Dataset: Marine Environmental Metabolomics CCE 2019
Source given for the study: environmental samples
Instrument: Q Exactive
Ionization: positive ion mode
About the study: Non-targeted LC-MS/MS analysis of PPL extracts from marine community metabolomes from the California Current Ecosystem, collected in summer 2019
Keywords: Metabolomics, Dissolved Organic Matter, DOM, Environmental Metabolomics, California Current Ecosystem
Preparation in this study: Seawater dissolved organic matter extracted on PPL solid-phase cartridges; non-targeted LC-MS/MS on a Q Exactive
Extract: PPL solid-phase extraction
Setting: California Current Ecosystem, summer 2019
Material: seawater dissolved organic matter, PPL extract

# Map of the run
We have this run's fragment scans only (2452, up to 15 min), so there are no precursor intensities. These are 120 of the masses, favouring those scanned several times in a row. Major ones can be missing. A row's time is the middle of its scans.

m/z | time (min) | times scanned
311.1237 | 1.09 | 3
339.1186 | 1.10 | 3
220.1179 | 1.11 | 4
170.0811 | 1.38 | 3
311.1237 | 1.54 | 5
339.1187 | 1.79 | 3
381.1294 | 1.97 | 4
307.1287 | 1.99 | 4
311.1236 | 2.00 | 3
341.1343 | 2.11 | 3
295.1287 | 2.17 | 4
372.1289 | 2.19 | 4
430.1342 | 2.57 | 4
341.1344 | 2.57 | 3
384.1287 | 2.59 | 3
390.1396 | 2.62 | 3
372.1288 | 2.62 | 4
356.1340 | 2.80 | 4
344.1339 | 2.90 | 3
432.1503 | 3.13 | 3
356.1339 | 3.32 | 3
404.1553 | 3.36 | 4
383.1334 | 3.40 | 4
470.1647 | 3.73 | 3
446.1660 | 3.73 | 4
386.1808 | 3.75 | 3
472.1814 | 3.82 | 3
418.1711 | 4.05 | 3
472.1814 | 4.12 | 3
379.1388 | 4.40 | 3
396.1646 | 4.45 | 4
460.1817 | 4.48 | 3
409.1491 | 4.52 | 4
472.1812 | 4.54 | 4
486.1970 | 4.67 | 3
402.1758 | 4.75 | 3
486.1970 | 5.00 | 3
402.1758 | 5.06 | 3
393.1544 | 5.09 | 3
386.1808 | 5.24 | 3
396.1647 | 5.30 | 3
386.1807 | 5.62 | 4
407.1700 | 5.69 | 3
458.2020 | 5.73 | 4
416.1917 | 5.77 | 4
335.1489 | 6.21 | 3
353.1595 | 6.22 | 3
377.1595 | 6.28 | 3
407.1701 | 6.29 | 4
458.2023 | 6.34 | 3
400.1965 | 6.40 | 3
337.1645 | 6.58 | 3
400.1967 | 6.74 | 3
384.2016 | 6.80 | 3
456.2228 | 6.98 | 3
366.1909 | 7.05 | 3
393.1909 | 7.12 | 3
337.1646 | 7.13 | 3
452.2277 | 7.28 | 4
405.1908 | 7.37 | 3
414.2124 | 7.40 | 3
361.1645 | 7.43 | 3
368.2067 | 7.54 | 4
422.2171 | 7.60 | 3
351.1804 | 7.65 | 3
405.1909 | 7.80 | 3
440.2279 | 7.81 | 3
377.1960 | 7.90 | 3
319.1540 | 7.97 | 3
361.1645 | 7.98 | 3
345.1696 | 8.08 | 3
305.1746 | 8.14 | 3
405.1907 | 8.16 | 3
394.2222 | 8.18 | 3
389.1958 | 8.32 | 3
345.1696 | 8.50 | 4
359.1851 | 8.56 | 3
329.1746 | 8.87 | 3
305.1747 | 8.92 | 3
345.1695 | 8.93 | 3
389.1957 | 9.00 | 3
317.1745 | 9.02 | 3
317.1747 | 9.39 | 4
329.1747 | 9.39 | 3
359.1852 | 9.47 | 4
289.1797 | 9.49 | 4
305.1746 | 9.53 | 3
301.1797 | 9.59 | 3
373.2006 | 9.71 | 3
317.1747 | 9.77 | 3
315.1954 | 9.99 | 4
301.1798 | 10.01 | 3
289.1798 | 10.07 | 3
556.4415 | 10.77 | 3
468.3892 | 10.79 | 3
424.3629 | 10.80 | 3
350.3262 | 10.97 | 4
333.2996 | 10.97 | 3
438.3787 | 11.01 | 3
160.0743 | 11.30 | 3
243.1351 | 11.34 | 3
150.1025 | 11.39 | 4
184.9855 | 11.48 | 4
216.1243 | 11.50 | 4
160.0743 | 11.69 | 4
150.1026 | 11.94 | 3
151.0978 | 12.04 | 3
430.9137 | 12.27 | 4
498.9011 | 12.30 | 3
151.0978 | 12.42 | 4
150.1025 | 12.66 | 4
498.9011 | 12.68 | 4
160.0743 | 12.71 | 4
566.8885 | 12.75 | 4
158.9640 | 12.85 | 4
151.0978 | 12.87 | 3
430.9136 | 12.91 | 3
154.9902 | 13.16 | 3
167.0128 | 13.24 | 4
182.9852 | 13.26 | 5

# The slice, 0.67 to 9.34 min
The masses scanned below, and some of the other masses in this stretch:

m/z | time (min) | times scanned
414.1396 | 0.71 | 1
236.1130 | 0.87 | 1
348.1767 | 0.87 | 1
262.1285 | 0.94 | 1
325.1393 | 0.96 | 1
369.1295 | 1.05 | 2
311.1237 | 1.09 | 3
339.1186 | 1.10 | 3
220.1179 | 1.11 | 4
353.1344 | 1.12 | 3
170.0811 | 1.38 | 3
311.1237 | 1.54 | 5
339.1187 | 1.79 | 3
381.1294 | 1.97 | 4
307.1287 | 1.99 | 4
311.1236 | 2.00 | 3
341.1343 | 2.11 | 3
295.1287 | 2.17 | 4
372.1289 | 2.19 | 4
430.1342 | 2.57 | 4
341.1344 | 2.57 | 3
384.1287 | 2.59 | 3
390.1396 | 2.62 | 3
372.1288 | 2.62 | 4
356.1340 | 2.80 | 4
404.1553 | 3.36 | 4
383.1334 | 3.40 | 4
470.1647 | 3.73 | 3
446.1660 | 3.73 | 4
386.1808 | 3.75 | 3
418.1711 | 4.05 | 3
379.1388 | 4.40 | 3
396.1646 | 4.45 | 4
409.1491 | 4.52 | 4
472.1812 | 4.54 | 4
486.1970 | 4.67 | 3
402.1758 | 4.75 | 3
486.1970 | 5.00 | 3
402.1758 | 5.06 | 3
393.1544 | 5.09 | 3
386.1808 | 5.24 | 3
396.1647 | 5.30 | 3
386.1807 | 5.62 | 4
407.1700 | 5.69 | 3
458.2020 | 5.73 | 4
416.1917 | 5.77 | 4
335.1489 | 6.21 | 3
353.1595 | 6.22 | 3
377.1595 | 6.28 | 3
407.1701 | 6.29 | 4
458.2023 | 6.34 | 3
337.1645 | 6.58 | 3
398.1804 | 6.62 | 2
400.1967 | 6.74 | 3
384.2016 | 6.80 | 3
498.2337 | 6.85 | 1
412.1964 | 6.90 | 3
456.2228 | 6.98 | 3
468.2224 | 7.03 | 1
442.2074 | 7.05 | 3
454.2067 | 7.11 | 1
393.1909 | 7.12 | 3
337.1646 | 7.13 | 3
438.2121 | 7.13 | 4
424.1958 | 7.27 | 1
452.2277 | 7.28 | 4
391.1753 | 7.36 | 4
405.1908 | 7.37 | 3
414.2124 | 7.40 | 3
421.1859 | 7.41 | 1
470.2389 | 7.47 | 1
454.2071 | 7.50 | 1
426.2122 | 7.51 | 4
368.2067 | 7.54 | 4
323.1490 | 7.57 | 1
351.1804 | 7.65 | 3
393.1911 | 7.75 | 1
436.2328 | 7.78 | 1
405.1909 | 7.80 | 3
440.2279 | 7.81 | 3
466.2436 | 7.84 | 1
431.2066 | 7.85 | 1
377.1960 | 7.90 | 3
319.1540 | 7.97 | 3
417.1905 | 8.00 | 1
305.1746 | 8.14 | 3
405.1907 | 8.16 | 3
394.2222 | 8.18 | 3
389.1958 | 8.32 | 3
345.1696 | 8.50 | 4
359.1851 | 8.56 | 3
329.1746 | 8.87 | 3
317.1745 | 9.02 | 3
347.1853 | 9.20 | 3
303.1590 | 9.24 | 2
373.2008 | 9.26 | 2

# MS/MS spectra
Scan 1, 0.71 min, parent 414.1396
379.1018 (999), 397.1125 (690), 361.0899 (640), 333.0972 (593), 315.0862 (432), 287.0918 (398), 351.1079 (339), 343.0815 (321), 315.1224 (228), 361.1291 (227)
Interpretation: C18H24NO10+; most likely C18H20O10 as [M+NH4]+. No structure assigned. Confidence 0.87.
Fragment ions: 287.0918: C16H15O5+ | 315.0862: C17H15O6+ | 333.0972: C17H17O7+ | 343.0815: C18H15O7+ | 351.1079: C17H19O8+ loss of CH5NO2 | 397.1125: C18H21O10+ loss of NH3

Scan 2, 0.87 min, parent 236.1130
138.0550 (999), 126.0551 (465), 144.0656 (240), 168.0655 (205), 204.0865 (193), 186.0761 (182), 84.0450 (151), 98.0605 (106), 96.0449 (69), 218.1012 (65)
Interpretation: [M+H]+ of C9H17NO6; probably Methyl 2-acetamido-2-deoxy-glucopyranoside, COC1OC(CO)C(O)C(O)C1NC(C)=O or a near isomer. Confidence 0.78. Likely class: Organooxygen compounds.
Fragment ions: 84.0450: C4H6NO+ | 96.0449: C5H6NO+ | 98.0605: C5H8NO+ | 126.0551: C6H8NO2+ | 138.0550: C7H8NO2+ | 144.0656: C6H10NO3+ loss of C3H8O3 | 168.0655: C8H10NO3+ | 186.0761: C8H12NO4+ | 204.0865: C8H14NO5+ loss of CH4O

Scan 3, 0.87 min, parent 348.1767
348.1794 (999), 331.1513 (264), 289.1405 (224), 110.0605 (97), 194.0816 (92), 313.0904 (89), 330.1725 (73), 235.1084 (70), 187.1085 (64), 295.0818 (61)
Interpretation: Ion formula probably C14H26N3O7+. This scan alone may not settle the call. Confidence 0.71.
Fragment ions: 110.0605: C6H8NO+ | 187.1085: C8H15N2O3+ | 235.1084: C12H15N2O3+ | 289.1405: C12H21N2O6+ loss of C2H5NO | 331.1513: C14H23N2O7+ loss of NH3 | 348.1794: C14H26N3O7+ precursor

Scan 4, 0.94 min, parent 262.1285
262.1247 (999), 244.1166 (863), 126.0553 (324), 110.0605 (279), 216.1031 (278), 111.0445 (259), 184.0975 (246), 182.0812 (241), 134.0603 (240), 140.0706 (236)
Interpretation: C11H20NO6+; most likely C11H19NO6 as [M+H]+. No structure assigned. Confidence 0.71.
Ranked candidates for C11H19NO6 [M+H]+: Mycosporine serinol, COC1=C(NC(CO)CO)CC(O)(CO)CC1=O 6% | C=CCCC(=O)NC(C=O)C(O)C(O)C(O)CO 5% | not listed 89%
Fragment ions: 110.0605: C6H8NO+ | 111.0445: C6H7O2+ | 126.0553: C6H8NO2+ | 134.0603: C8H8NO+ | 140.0706: C7H10NO2+ | 182.0812: C9H12NO3+ | 184.0975: C9H14NO3+ loss of C2H6O3

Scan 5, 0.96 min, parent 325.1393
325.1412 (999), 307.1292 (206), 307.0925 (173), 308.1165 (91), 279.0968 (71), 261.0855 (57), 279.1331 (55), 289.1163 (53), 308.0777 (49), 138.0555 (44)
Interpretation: C15H21N2O6+; most likely C15H20N2O6 as [M+H]+. No structure assigned. Confidence 0.70.
Fragment ions: 138.0555: C7H8NO2+ | 307.1292: C15H19N2O5+ loss of H2O | 325.1412: C15H21N2O6+ precursor

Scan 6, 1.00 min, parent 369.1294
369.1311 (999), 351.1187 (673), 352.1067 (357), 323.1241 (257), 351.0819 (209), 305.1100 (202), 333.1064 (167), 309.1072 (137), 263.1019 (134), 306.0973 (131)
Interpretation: Composition C16H21N2O8+; not identified further. This scan alone may not settle the call. Confidence 0.92.
Fragment ions: 306.0973: C15H16NO6+ loss of CH5NO2 | 323.1241: C15H19N2O6+ loss of CH2O2 | 351.1187: C16H19N2O7+ loss of H2O | 369.1311: C16H21N2O8+ precursor

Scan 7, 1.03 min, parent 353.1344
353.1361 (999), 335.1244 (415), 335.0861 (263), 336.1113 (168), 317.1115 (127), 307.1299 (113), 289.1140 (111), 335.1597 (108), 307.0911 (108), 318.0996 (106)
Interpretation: Ion formula probably C16H21N2O7+. Confidence 0.75.
Fragment ions: 307.1299: C15H19N2O5+ loss of CH2O2 | 335.1244: C16H19N2O6+ loss of H2O | 353.1361: C16H21N2O7+ precursor

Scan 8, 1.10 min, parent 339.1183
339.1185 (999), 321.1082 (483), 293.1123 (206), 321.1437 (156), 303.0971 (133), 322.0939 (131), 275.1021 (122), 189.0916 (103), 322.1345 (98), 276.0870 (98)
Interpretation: Ion formula probably C15H19N2O7+. Confidence 0.86.
Fragment ions: 189.0916: C12H13O2+ | 276.0870: C14H14NO5+ loss of CH5NO2 | 321.1082: C15H17N2O6+ loss of H2O | 322.0939: C15H16NO7+ loss of NH3 | 339.1185: C15H19N2O7+ precursor

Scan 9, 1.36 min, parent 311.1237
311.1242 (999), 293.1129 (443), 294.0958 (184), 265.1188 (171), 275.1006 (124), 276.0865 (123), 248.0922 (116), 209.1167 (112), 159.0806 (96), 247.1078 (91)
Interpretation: C14H19N2O6+; most likely C14H18N2O6 as [M+H]+. No structure assigned. Confidence 0.83.
Ranked candidates for C14H18N2O6 [M+H]+: O=C(O)CCCCN=CC=C1C=C(C(=O)O)NC(C(=O)O)C1 11% | Valine-betaxanthin, CC(C)C(N=CC=C1C=C(C(=O)O)NC(C(=O)O)C1)C(=O)O 7% | not listed 82%
Fragment ions: 159.0806: C11H11O+ | 247.1078: C13H15N2O3+ loss of CH2O2 + H2O | 248.0922: C13H14NO4+ loss of CH5NO2 | 265.1188: C13H17N2O4+ loss of CH2O2 | 276.0865: C14H14NO5+ loss of H2O + NH3 | 293.1129: C14H17N2O5+ loss of H2O | 311.1242: C14H19N2O6+ precursor

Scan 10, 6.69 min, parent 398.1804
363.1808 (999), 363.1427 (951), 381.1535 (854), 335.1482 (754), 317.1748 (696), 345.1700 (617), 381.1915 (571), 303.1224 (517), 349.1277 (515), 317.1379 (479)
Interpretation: C19H28NO8+; most likely C19H24O8 as [M+NH4]+. No structure assigned.

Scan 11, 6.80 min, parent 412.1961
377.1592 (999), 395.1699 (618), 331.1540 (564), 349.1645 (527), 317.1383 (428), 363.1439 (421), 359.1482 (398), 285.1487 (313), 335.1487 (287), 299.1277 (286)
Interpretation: C20H30NO8+; most likely C20H26O8 as [M+NH4]+. No structure assigned. This scan alone may not settle the call. Confidence 0.89.
Fragment ions: 285.1487: C18H21O3+ | 299.1277: C18H19O4+ | 317.1383: C18H21O5+ | 331.1540: C19H23O5+ | 335.1487: C18H23O6+ loss of C2H7NO2 | 349.1645: C19H25O6+ loss of CH5NO2 | 363.1439: C19H23O7+ | 377.1592: C20H25O7+ loss of H2O + NH3 | 395.1699: C20H27O8+ loss of NH3

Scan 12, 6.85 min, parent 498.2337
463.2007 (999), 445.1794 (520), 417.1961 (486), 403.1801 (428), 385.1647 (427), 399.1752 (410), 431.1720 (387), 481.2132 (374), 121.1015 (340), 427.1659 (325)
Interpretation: C24H36NO10+; most likely C24H32O10 as [M+NH4]+. No structure assigned. Confidence 0.88.
Fragment ions: 121.1015: C9H13+ | 385.1647: C22H25O6+ | 431.1720: C23H27O8+

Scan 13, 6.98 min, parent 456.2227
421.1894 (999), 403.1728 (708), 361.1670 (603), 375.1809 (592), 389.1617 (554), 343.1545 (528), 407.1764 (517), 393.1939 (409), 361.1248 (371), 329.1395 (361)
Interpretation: Composition C22H34NO9+; not identified further. This scan alone may not settle the call.

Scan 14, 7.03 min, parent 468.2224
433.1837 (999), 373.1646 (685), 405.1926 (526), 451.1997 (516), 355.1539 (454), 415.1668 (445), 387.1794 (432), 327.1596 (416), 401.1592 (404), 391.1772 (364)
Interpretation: C23H34NO9+; most likely C23H30O9 as [M+NH4]+. No structure assigned. Confidence 0.94.
Fragment ions: 327.1596: C20H23O4+ | 355.1539: C21H23O5+ | 373.1646: C21H25O6+ | 391.1772: C21H27O7+ loss of C2H7NO2 | 401.1592: C22H25O7+ | 405.1926: C22H29O7+ loss of CH5NO2

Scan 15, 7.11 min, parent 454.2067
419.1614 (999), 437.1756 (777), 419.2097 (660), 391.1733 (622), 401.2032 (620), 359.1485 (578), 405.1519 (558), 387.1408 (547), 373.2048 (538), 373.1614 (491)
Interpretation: Composition C22H32NO9+; not identified further. This scan alone may not settle the call.

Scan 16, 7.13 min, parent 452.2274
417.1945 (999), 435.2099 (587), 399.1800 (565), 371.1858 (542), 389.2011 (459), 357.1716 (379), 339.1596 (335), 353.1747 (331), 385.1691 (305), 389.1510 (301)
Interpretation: C23H34NO8+; most likely C23H30O8 as [M+NH4]+. No structure assigned. Confidence 0.95.
Fragment ions: 339.1596: C21H23O4+ | 353.1747: C22H25O4+ | 357.1716: C21H25O5+ | 371.1858: C22H27O5+ | 399.1800: C23H27O6+ loss of 2 H2O + NH3

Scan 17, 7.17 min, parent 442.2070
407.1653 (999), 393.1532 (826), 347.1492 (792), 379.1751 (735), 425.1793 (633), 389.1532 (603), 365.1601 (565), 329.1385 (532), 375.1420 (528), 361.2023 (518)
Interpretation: C21H32NO9+; most likely C21H28O9 as [M+NH4]+. No structure assigned. Confidence 0.95.
Fragment ions: 329.1385: C19H21O5+ | 347.1492: C19H23O6+ | 365.1601: C19H25O7+ loss of C2H7NO2 | 379.1751: C20H27O7+ loss of CH5NO2

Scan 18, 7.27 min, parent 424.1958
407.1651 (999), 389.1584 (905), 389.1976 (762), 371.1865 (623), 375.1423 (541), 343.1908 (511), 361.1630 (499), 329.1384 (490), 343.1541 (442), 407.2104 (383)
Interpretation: C21H30NO8+; most likely C21H26O8 as [M+NH4]+. No structure assigned. This scan alone may not settle the call. Confidence 0.90.
Fragment ions: 329.1384: C19H21O5+ | 343.1541: C20H23O5+

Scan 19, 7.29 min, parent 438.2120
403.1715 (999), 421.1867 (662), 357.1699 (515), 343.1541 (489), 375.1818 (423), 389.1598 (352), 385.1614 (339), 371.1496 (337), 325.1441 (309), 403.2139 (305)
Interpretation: C22H32NO8+; most likely C22H28O8 as [M+NH4]+. No structure assigned. Confidence 0.97. Likely class: Prenol lipids.
Fragment ions: 325.1441: C20H21O4+ | 343.1541: C20H23O5+ | 357.1699: C21H25O5+ | 371.1496: C21H23O6+ | 375.1818: C21H27O6+ loss of CH5NO2 | 389.1598: C21H25O7+ | 421.1867: C22H29O8+ loss of NH3

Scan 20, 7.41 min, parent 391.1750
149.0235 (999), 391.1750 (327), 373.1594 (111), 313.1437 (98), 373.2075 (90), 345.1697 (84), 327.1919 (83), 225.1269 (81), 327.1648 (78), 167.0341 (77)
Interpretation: C21H27O7+; most likely C21H26O7 as [M+H]+. No structure assigned. Confidence 0.73.
Ranked candidates for C21H26O7 [M+H]+: Salvinorin B, COC(=O)C1CC(O)C(=O)C2C1(C)CCC1C(=O)OC(c3ccoc3)CC12C 24% | C=C1CC23CC1(O)CCC2C12C=COC(O1)C(C)(C(=O)OC)C2C3C(=O)OC 10% | CCOC(=O)C1CC(O)CC2C1C1CC3(OC(c4ccoc4)CC23C)C(=O)O1 6% | not listed 60%
Fragment ions: 149.0235: C8H5O3+ | 167.0341: C8H7O4+ | 313.1437: C19H21O4+ loss of C2H6O3 | 345.1697: C20H25O5+ loss of CH2O2 | 391.1750: C21H27O7+ precursor

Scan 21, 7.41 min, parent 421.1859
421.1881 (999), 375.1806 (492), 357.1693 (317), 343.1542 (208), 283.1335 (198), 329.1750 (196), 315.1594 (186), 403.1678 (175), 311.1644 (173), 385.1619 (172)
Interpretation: C22H29O8+; most likely C22H28O8 as [M+H]+. No structure assigned. Confidence 0.89.
Fragment ions: 283.1335: C18H19O3+ | 311.1644: C20H23O3+ | 315.1594: C19H23O4+ | 329.1750: C20H25O4+ loss of C2H4O4 | 343.1542: C20H23O5+ loss of C2H6O3 | 357.1693: C21H25O5+ loss of CH2O2 + H2O | 375.1806: C21H27O6+ loss of CH2O2 | 421.1881: C22H29O8+ precursor

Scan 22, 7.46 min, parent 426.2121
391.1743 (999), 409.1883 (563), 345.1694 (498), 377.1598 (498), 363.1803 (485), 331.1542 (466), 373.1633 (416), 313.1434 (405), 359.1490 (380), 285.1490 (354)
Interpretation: C21H32NO8+; most likely C21H28O8 as [M+NH4]+. No structure assigned. Confidence 0.96.
Fragment ions: 285.1490: C18H21O3+ | 313.1434: C19H21O4+ | 331.1542: C19H23O5+ | 345.1694: C20H25O5+ | 359.1490: C20H23O6+ | 363.1803: C20H27O6+ loss of CH5NO2 | 377.1598: C20H25O7+ | 409.1883: C21H29O8+ loss of NH3

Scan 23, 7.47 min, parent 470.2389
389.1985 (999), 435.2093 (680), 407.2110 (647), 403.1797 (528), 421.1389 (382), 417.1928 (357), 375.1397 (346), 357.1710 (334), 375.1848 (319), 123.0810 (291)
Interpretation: Ion formula probably C23H36NO9+.

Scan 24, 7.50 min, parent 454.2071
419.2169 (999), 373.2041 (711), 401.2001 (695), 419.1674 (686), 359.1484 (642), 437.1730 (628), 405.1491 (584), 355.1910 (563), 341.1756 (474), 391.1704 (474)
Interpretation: C22H32NO9+; most likely C22H28O9 as [M+NH4]+. No structure assigned.

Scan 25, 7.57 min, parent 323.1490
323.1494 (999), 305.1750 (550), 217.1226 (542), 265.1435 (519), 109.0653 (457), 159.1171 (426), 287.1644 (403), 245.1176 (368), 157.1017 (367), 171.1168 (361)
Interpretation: C17H23O6+; most likely C17H22O6 as [M+H]+. No structure assigned. Confidence 0.84.
Fragment ions: 109.0653: C7H9O+ | 159.1171: C12H15+ | 171.1168: C13H15+ | 217.1226: C14H17O2+ | 245.1176: C15H17O3+ loss of C2H6O3 | 265.1435: C15H21O4+ loss of C2H2O2 | 323.1494: C17H23O6+ precursor

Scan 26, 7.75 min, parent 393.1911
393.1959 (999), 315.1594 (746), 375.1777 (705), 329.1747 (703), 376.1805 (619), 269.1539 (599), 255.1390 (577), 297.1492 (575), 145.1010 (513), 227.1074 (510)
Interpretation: C21H29O7+; most likely C21H28O7 as [M+H]+. No structure assigned. Confidence 0.88.
Fragment ions: 145.1010: C11H13+ | 227.1074: C15H15O2+ | 255.1390: C17H19O2+ | 269.1539: C18H21O2+ | 297.1492: C19H21O3+ | 315.1594: C19H23O4+ loss of C2H6O3 | 329.1747: C20H25O4+ loss of CH2O2 + H2O | 393.1959: C21H29O7+ precursor

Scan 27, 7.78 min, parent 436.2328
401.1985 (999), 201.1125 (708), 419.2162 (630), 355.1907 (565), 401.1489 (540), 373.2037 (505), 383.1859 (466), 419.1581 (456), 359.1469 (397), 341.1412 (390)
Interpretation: C23H34NO7+; most likely C23H30O7 as [M+NH4]+. No structure assigned. Confidence 0.93.
Fragment ions: 201.1125: C10H17O4+ | 355.1907: C22H27O4+ | 383.1859: C23H27O5+ loss of 2 H2O + NH3

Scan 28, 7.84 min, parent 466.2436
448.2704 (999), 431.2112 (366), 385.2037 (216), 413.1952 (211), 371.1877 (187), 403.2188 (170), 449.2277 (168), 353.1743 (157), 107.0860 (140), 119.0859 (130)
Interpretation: C24H36NO8+; most likely C24H32O8 as [M+NH4]+. No structure assigned.

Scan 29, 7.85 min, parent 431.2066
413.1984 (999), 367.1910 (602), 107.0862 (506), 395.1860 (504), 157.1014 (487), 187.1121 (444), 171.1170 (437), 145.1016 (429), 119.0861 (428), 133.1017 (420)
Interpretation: Composition C24H31O7+; not identified further. Confidence 1.00.
Fragment ions: 107.0862: C8H11+ | 119.0861: C9H11+ | 133.1017: C10H13+ | 145.1016: C11H13+ | 171.1170: C13H15+ | 187.1121: C13H15O+ | 367.1910: C23H27O4+ loss of CH2O2 + H2O | 395.1860: C24H27O5+ loss of 2 H2O | 413.1984: C24H29O6+ loss of H2O

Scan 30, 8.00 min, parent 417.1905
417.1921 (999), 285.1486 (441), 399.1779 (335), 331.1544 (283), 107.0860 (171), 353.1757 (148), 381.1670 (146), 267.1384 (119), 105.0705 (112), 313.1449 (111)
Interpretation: Composition C23H29O7+; not identified further. Confidence 0.95.
Fragment ions: 105.0705: C8H9+ | 107.0860: C8H11+ | 267.1384: C18H19O2+ | 285.1486: C18H21O3+ | 313.1449: C19H21O4+ | 331.1544: C19H23O5+ loss of C4H6O2 | 353.1757: C22H25O4+ loss of CH2O2 + H2O | 417.1921: C23H29O7+ precursor

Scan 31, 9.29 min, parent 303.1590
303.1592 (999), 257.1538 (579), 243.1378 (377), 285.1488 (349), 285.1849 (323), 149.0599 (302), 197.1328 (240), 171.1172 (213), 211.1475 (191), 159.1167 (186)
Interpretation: Composition C18H23O4+; not identified further. Confidence 1.00.
Fragment ions: 149.0599: C9H9O2+ | 159.1167: C12H15+ | 171.1172: C13H15+ | 197.1328: C15H17+ | 243.1378: C16H19O2+ loss of C2H4O2 | 257.1538: C17H21O2+ loss of CH2O2 | 285.1488: C18H21O3+ loss of H2O | 303.1592: C18H23O4+ precursor

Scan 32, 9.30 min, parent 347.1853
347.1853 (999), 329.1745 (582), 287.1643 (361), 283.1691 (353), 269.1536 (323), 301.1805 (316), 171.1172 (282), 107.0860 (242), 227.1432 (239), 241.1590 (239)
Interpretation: Composition C20H27O5+; not identified further. Confidence 0.99.
Fragment ions: 107.0860: C8H11+ | 171.1172: C13H15+ | 227.1432: C16H19O+ | 241.1590: C17H21O+ | 269.1536: C18H21O2+ loss of C2H6O3 | 283.1691: C19H23O2+ loss of CH2O2 + H2O | 287.1643: C18H23O3+ loss of C2H4O2 | 301.1805: C19H25O3+ loss of CH2O2 | 329.1745: C20H25O4+ loss of H2O | 347.1853: C20H27O5+ precursor

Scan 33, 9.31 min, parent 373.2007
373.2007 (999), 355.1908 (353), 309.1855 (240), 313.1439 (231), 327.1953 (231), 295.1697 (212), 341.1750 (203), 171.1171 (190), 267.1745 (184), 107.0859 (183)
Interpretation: Composition C22H29O5+; not identified further. Confidence 1.00.
Fragment ions: 107.0859: C8H11+ | 171.1171: C13H15+ | 267.1745: C19H23O+ | 295.1697: C20H23O2+ loss of C2H6O3 | 309.1855: C21H25O2+ loss of CH2O2 + H2O | 313.1439: C19H21O4+ loss of C3H8O | 327.1953: C21H27O3+ loss of CH2O2 | 341.1750: C21H25O4+ loss of CH4O | 355.1908: C22H27O4+ loss of H2O | 373.2007: C22H29O5+ precursor

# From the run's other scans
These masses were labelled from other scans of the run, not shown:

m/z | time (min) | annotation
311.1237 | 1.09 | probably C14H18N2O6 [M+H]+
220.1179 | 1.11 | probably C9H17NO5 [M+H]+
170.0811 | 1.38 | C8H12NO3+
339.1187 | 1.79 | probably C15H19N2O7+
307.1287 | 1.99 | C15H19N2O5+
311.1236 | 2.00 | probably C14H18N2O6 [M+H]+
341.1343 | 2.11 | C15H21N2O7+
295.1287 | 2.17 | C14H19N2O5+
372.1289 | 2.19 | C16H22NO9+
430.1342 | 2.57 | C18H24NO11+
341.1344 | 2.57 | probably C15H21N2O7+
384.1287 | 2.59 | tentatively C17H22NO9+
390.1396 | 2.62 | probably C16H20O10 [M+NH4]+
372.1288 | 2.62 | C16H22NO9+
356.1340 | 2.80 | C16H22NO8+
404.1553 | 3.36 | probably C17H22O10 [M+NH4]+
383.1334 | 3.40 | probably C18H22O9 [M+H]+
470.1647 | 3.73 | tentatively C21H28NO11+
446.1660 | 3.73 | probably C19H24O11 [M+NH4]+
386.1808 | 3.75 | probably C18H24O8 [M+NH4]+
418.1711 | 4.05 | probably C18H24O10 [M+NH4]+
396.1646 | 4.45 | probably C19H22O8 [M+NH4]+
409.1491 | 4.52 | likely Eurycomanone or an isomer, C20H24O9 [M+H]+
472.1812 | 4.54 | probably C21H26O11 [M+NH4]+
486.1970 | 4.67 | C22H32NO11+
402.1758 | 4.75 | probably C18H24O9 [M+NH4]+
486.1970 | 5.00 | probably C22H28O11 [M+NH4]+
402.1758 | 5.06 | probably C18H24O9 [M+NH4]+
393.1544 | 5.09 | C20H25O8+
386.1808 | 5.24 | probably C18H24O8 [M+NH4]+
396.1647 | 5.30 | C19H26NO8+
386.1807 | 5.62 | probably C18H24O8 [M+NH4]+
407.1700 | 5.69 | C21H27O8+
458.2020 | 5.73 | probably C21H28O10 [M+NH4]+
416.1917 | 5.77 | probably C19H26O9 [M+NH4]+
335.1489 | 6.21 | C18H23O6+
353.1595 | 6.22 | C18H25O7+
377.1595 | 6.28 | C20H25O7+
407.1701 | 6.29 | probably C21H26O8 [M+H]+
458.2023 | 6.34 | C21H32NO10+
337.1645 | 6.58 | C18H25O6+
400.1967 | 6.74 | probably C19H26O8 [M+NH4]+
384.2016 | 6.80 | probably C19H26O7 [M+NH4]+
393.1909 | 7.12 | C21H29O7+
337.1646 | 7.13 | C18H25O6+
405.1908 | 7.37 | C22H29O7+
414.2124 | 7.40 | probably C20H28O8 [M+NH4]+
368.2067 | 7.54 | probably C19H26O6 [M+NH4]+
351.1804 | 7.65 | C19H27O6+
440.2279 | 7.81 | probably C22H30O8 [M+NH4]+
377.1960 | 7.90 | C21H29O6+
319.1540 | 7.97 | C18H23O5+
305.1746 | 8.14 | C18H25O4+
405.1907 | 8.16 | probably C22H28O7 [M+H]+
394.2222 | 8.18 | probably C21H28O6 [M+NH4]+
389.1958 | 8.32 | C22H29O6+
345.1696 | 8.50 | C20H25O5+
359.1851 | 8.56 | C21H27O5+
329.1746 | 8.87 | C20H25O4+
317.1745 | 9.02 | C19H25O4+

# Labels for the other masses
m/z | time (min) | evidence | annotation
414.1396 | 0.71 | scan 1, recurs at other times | probably C18H20O10 [M+NH4]+ (perhaps background, or a peak's tail)
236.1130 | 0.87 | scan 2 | likely Methyl 2-acetamido-2-deoxy-glucopyranoside or an isomer, C9H17NO6 [M+H]+
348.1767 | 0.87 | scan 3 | tentatively C14H26N3O7+
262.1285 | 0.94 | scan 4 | probably C11H19NO6 [M+H]+
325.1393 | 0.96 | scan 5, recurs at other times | probably C15H20N2O6 [M+H]+ (perhaps background, or a peak's tail)
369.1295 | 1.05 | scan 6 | probably C16H21N2O8+
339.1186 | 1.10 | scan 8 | tentatively C15H19N2O7+
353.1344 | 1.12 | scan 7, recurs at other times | tentatively C16H21N2O7+ (perhaps background, or a peak's tail)
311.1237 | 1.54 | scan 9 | probably C14H18N2O6 [M+H]+
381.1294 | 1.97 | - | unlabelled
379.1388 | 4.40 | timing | probably [M+H]+ of the molecule that gives 396.1646 (C19H22O8)
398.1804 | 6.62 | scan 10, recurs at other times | probably C19H24O8 [M+NH4]+ (perhaps background, or a peak's tail)
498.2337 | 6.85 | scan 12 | probably C24H32O10 [M+NH4]+
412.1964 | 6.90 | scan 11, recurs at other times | probably C20H26O8 [M+NH4]+ (perhaps background, or a peak's tail)
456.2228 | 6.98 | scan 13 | probably C22H34NO9+
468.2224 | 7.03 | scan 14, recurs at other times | probably C23H30O9 [M+NH4]+ (perhaps background, or a peak's tail)
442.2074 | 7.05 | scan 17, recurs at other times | probably C21H28O9 [M+NH4]+ (perhaps background, or a peak's tail)
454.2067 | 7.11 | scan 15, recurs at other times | probably C22H32NO9+ (perhaps background, or a peak's tail)
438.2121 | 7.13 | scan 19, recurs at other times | probably C22H28O8 [M+NH4]+ (perhaps background, or a peak's tail)
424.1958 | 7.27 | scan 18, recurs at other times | probably C21H26O8 [M+NH4]+ (perhaps background, or a peak's tail)
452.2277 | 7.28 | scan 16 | probably C23H30O8 [M+NH4]+
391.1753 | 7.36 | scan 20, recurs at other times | probably C21H26O7 [M+H]+ (perhaps background, or a peak's tail)
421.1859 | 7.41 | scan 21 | probably C22H28O8 [M+H]+
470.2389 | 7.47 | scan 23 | tentatively C23H36NO9+
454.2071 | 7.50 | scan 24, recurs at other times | probably C22H28O9 [M+NH4]+ (perhaps background, or a peak's tail)
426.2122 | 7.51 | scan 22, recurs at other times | probably C21H28O8 [M+NH4]+ (perhaps background, or a peak's tail)
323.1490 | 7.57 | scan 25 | probably C17H22O6 [M+H]+
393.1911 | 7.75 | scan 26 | probably C21H28O7 [M+H]+
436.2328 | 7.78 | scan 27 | probably C23H30O7 [M+NH4]+
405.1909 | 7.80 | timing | probably [M+H-H2O]+ of the molecule that gives 440.2279 (C22H30O8)
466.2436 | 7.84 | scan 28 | probably C24H32O8 [M+NH4]+
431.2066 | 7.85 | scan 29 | C24H31O7+
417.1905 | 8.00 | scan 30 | C23H29O7+
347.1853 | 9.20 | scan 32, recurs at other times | C20H27O5+ (perhaps background, or a peak's tail)
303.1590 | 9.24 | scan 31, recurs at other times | C18H23O4+ (perhaps background, or a peak's tail)
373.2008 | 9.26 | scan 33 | C22H29O5+

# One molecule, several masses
- At 4.45 min, 2 masses probably come from one molecule, C19H22O8: 396.1646 [M+NH4]+ and 379.1388 [M+H]+.
- At 7.81 min, 2 masses probably come from one molecule, C22H30O8: 440.2279 [M+NH4]+ and 405.1909 [M+H-H2O]+.